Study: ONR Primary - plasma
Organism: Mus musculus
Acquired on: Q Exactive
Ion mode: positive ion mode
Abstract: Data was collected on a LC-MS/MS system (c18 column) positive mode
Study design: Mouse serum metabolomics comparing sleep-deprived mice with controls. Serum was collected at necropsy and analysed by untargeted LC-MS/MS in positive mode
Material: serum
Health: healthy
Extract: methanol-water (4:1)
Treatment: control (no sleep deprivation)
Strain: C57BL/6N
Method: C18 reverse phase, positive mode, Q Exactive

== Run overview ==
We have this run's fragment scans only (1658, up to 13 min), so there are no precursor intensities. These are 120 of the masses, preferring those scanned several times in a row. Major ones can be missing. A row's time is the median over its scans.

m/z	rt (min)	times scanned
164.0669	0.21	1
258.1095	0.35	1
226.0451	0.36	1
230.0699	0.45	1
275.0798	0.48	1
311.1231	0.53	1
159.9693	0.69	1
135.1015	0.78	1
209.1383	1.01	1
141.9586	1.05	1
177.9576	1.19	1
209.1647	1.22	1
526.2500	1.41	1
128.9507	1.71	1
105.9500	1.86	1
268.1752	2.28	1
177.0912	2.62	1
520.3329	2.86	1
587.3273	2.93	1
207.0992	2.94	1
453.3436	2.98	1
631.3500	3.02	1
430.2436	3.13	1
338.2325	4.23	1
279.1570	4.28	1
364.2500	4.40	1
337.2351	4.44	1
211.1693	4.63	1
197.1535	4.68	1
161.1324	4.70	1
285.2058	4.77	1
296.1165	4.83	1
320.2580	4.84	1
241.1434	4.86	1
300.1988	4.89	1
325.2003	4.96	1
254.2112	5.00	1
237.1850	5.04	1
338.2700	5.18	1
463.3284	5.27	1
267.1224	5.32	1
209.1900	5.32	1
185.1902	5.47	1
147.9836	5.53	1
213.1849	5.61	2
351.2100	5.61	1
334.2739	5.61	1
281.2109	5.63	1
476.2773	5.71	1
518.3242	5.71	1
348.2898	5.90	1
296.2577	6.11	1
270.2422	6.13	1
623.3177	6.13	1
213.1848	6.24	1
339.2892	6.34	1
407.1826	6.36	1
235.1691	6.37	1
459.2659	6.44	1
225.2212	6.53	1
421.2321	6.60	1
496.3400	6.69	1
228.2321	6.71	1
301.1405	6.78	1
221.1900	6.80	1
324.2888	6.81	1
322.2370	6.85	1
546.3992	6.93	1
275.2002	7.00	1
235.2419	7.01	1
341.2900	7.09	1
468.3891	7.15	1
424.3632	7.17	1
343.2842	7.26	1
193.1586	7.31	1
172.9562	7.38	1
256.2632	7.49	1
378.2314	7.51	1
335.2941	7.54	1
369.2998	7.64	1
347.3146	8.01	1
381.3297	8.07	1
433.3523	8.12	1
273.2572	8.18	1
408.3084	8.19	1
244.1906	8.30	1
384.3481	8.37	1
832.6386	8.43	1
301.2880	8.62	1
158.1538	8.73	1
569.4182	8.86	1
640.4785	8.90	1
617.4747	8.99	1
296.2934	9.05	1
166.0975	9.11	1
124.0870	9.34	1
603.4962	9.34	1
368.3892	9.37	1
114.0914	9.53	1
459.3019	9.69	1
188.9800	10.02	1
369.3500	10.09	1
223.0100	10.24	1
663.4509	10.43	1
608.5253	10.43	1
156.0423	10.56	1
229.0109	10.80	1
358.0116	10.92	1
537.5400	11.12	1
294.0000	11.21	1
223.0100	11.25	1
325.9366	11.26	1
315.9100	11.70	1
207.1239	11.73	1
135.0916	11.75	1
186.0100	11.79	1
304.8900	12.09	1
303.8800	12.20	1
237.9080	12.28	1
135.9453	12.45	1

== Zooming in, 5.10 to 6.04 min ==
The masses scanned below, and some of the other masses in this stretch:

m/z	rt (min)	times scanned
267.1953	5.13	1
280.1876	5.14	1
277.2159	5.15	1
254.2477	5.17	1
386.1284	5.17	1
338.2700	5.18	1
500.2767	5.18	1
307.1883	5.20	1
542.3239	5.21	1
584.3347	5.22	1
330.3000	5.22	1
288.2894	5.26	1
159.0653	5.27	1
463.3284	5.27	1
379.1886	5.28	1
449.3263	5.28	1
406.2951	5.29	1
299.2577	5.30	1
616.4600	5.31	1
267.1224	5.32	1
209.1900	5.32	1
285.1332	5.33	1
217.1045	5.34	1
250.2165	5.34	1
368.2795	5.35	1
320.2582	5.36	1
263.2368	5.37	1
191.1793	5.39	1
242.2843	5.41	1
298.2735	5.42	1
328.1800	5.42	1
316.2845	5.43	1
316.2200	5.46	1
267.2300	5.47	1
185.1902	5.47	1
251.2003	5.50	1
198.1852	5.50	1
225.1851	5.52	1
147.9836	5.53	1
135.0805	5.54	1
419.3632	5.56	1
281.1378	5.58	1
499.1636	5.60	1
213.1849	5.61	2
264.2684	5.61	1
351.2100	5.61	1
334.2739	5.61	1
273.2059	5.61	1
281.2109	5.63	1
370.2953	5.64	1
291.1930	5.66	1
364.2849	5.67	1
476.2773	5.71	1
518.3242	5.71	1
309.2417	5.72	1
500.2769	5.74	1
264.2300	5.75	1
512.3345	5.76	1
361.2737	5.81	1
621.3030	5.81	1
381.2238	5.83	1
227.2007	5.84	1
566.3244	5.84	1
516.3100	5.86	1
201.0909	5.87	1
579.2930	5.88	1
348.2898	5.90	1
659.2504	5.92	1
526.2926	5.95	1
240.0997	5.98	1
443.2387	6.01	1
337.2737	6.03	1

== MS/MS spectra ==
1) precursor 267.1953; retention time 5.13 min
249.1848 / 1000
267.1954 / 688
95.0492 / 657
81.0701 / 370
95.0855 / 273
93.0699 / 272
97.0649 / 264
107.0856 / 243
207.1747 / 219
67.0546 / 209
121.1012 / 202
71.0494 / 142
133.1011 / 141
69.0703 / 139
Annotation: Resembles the [M+H-2H2O]+ spectrum of FA 18:2;O3 (m/z 293.2111); the precursor differs by -C2H2. Ion formula C16H27O3+. Treat the relationship as a lead only.

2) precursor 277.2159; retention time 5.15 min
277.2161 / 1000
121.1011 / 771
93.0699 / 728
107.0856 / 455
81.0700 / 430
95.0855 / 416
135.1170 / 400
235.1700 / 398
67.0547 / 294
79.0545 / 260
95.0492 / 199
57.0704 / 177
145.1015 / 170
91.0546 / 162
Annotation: The ion is C18H29O2+. Class: Fatty Acyls.

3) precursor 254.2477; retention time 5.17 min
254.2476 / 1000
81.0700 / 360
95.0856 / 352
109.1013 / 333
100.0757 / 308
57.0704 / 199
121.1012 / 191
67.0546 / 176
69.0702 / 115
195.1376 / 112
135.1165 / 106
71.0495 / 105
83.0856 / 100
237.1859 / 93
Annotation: The ion is C16H32NO+.

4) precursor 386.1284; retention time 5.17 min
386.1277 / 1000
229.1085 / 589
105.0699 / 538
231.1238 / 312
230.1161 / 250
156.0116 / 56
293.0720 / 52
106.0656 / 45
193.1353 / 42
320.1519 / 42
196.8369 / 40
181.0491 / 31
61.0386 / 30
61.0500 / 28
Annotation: Likely formula C18H19N5O3S ([M+H]+, ion C18H20N5O3S+).

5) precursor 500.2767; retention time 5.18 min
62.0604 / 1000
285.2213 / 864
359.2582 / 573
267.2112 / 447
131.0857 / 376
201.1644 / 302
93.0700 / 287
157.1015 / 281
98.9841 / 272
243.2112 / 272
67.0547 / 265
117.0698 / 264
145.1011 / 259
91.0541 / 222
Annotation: Fragments: 359.2582 C23H35O3+, 285.2213 C20H29O+, 62.0604 C2H8NO+. LPE 20:5, C25H42NO7P, [M+H]+; lysophosphatidylethanolamine by its class-specific fragments.

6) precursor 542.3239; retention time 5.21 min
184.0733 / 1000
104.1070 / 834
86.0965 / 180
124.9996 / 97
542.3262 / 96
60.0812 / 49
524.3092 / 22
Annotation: Lipid: LPC 20:5 (C28H48NO7P, [M+H]+).

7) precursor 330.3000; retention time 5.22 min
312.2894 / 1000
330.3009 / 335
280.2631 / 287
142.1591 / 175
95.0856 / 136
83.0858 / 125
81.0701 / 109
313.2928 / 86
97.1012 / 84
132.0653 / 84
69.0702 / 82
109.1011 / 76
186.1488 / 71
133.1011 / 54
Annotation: Likely formula C19H39NO3 ([M+H]+, ion C19H40NO3+).
Ranked candidates for C19H39NO3 [M+H]+: 0.06 CCCCCCCCC(N)C(O)CCCCCCCC(=O)OC (in silico); 0.06 methyl 9-amino-10-hydroxyoctadecanoate, CCCCCCCCC(O)C(N)CCCCCCCC(=O)OC; 0.88 not listed

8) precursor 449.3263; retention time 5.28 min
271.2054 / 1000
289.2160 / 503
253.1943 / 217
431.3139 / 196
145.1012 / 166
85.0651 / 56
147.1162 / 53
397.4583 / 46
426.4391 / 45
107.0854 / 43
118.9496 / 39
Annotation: Likely formula C27H44O5 ([M+H]+, ion C27H45O5+). Class: Steroids and steroid derivatives.

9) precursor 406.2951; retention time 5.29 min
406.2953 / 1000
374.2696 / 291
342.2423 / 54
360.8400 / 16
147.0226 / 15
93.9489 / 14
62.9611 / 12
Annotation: The ion is C24H40NO4+. Class: Prenol lipids.

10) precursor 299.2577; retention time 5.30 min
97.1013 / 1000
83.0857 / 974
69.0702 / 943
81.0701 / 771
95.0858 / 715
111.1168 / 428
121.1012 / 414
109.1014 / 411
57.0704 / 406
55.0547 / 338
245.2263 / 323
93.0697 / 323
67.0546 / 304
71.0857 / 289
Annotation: Fragments: 111.1168 C8H15+, 97.1013 C7H13+, 95.0858 C7H11+, 83.0857 C6H11+, 81.0701 C6H9+, 69.0702 C5H9+. The ion is C18H35O3+.

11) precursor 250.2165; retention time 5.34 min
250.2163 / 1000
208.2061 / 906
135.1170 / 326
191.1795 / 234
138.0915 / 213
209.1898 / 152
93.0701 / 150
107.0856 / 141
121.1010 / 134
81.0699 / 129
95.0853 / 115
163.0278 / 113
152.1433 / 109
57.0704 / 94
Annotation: The ion is C16H28NO+.

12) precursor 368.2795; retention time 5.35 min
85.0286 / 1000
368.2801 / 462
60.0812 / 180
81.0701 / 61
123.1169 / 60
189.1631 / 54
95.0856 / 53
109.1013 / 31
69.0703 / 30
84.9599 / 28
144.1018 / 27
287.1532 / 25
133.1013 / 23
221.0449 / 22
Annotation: The ion is C21H38NO4+. Class: Fatty Acyls.

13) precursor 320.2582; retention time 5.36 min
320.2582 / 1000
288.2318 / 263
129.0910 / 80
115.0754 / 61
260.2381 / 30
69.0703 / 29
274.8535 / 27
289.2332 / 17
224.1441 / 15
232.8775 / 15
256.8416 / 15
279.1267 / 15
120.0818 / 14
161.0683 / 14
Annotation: Fragments: 288.2318 C19H30NO+, 129.0910 C7H13O2+. The ion is C20H34NO2+.

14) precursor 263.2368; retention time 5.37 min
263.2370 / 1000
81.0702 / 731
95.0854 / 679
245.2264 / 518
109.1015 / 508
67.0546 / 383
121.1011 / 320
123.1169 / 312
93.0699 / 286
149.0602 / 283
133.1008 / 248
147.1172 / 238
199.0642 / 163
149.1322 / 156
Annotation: Fragments: 245.2264 C18H29+, 121.1011 C9H13+, 109.1015 C8H13+, 95.0854 C7H11+, 81.0702 C6H9+, 67.0546 C5H7+. The ion is C18H31O+.

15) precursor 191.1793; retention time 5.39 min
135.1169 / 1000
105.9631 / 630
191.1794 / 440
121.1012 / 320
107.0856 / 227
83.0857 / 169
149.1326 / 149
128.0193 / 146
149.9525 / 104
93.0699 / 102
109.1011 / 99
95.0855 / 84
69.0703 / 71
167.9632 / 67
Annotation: Fragments: 149.1326 C11H17+, 135.1169 C10H15+, 121.1012 C9H13+, 107.0856 C8H11+, 93.0699 C7H9+, 83.0857 C6H11+. The ion is C14H23+.

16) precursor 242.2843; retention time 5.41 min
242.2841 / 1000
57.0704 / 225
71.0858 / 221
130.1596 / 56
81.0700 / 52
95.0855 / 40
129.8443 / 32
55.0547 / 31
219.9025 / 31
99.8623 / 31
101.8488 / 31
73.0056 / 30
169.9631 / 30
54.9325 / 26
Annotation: The ion is C16H36N+.

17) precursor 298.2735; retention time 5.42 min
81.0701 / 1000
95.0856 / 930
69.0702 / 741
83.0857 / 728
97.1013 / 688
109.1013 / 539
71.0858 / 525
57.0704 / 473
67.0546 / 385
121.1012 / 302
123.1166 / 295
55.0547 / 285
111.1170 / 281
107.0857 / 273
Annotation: The ion is C18H36NO2+.

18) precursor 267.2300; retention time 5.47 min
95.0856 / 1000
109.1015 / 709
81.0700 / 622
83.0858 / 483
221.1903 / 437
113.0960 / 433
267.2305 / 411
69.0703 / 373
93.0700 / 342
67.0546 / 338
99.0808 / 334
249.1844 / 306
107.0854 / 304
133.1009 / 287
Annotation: The ion is C17H31O2+.

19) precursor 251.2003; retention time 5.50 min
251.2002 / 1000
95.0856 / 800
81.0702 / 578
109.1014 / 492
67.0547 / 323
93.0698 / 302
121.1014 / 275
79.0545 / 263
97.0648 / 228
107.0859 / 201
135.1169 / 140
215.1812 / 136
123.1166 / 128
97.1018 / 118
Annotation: The ion is C16H27O2+. Class: Fatty Acyls.

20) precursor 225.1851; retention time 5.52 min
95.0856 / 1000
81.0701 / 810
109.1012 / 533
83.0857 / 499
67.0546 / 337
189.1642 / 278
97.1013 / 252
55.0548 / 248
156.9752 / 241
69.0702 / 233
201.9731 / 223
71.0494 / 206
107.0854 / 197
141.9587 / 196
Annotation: The ion is C14H25O2+.

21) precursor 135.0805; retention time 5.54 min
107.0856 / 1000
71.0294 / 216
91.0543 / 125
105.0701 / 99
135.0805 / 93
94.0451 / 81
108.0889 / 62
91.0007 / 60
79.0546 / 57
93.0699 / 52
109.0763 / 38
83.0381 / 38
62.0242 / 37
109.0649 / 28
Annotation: Peaks explained: 107.0856 C8H11+, 105.0701 C8H9+, 91.0543 C7H7+. Likely formula C9H10O ([M+H]+, ion C9H11O+). Class: Benzene and substituted derivatives.
Ranked candidates for C9H10O [M+H]+: 0.12 2,4-Dimethylbenzaldehyde, Cc1ccc(C=O)c(C)c1; 0.09 3,4-Dimethylbenzaldehyde, Cc1ccc(C=O)cc1C; 0.05 3,5-Dimethylbenzaldehyde, Cc1cc(C)cc(C=O)c1; 0.04 2,3-Dimethylbenzaldehyde, Cc1cccc(C=O)c1C; 0.70 not listed

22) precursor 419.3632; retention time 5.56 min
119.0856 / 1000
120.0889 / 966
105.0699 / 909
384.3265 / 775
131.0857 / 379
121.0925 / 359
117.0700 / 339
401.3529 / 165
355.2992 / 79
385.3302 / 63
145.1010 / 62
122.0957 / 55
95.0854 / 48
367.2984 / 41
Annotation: Ion formula probably C26H47N2O2+.
Ranked candidates for C26H46N2O2 [M+H]+: 0.15 CC(CCC(=O)NCCN)C1CCC2C3CCC4CC(O)CCC4(C)C3CCC12C; 0.03 CC(CCC(=O)NCCN)C1CCC2C3C(O)CC4CCCCC4(C)C3CCC12C (in silico); 0.82 not listed

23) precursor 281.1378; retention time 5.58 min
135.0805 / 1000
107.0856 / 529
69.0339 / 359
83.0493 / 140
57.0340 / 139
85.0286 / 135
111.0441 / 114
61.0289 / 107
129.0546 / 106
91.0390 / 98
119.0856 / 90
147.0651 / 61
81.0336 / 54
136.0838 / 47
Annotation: The ion is C15H21O5+.
Ranked candidates for C15H22O6 [M+H-H2O]+: 0.27 Cc1ccc(C2OC(CO)C(O)C(C(O)CO)O2)cc1C; 0.09 Cc1ccc(C2OCC(O)C(C(O)C(O)CO)O2)cc1C; 0.07 Cc1ccc(C2OCC(O)C(C(O)C(O)CO)O2)c(C)c1; 0.57 not listed

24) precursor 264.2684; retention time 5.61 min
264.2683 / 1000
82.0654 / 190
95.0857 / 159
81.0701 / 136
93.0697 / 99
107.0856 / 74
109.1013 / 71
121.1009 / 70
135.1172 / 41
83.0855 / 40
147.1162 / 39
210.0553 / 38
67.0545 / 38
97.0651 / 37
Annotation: Fragment formulas: 95.0857 C7H11+, 93.0697 C7H9+, 82.0654 C5H8N+, 81.0701 C6H9+. The ion is C18H34N+.

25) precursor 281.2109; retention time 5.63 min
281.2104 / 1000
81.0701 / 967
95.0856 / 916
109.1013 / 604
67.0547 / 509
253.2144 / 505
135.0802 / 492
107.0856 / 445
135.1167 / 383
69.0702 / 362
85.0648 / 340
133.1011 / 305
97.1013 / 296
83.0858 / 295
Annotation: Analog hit: FA 18:1;O2 | [M+H-H2O]+ | delta -16.0313 | -CH4. Ion formula C17H29O3+. The scaffold is a hypothesis.

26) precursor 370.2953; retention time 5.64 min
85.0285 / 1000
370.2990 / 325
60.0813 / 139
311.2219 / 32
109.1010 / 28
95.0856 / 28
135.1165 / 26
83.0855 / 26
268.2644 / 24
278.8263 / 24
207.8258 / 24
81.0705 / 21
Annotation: Assigned product ions: 85.0285 C4H5O2+, 60.0813 C3H10N+. CAR 14:1, C21H39NO4, [M+H]+; acylcarnitine by its class-specific fragments.

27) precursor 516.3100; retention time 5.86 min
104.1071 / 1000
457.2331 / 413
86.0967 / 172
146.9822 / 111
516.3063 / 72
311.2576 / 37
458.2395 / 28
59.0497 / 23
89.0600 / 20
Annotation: By mass alone: 104.1071 C5H14NO+, 86.0967 C5H12N+. Formula: undetermined. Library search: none.

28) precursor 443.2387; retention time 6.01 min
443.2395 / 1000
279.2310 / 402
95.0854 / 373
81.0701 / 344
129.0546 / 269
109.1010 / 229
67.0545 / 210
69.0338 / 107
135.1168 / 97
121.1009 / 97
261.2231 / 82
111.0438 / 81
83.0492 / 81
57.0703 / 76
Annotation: By mass alone: 129.0546 C6H9O3+, 109.1010 C8H13+, 95.0854 C7H11+, 81.0701 C6H9+, 67.0545 C5H7+. Candidate ion formulas, none certain: C19H40O9P+ 0.15. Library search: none.

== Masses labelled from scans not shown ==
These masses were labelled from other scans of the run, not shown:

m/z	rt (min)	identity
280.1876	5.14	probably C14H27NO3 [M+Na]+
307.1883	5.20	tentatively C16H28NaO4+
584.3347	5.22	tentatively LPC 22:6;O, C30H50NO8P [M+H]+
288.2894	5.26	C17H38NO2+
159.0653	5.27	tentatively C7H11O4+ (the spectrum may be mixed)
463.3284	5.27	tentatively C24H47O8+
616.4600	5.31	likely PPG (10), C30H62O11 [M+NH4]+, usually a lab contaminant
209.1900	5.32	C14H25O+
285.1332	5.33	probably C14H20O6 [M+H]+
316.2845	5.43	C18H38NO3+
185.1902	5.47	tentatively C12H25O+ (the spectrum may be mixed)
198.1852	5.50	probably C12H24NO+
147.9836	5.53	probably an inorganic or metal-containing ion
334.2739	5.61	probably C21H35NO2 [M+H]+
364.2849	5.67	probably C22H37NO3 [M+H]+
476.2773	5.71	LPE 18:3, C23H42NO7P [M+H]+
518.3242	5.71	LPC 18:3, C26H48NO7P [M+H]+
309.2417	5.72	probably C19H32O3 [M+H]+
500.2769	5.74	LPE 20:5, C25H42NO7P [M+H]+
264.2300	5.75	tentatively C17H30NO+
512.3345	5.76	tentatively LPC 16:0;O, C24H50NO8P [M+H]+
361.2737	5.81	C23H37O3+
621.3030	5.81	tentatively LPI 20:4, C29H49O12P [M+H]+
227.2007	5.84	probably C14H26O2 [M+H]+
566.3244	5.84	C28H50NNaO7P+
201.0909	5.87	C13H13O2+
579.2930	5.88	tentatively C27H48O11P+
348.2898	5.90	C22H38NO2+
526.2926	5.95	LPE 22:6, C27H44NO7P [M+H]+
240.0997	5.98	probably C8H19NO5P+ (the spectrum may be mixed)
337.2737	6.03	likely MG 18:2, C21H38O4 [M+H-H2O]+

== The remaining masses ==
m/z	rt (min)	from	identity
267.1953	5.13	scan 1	C16H27O3+
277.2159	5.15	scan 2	C18H29O2+
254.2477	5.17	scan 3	C16H32NO+
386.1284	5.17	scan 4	probably C18H19N5O3S [M+H]+
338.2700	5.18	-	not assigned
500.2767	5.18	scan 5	LPE 20:5, C25H42NO7P [M+H]+
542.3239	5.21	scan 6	LPC 20:5, C28H48NO7P [M+H]+
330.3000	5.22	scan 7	probably C19H39NO3 [M+H]+
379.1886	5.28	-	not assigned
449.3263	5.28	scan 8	probably C27H44O5 [M+H]+
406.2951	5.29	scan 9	C24H40NO4+
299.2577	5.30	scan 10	C18H35O3+
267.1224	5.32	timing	probably [M+H-H2O]+ of the molecule that gives 285.1332 (C14H20O6)
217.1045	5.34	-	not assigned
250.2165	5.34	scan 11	C16H28NO+
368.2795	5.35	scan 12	C21H38NO4+
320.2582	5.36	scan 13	C20H34NO2+
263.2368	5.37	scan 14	C18H31O+
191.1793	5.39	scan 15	C14H23+
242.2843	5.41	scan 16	C16H36N+
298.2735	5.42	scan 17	C18H36NO2+
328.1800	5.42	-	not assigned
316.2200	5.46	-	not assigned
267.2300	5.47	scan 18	C17H31O2+
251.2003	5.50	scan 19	C16H27O2+
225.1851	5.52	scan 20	C14H25O2+
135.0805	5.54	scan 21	probably C9H10O [M+H]+
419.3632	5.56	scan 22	tentatively C26H47N2O2+
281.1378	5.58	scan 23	C15H21O5+
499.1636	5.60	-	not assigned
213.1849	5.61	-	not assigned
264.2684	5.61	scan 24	C18H34N+
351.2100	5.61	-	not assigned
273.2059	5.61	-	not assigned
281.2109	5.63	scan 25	C17H29O3+
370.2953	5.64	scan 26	CAR 14:1, C21H39NO4 [M+H]+
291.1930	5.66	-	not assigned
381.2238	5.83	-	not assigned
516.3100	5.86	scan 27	not assigned
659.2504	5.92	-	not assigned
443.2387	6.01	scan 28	not assigned

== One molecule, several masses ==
- At 5.33 min, 2 masses probably come from one molecule, C14H20O6: 285.1332 [M+H]+ and 267.1224 [M+H-H2O]+.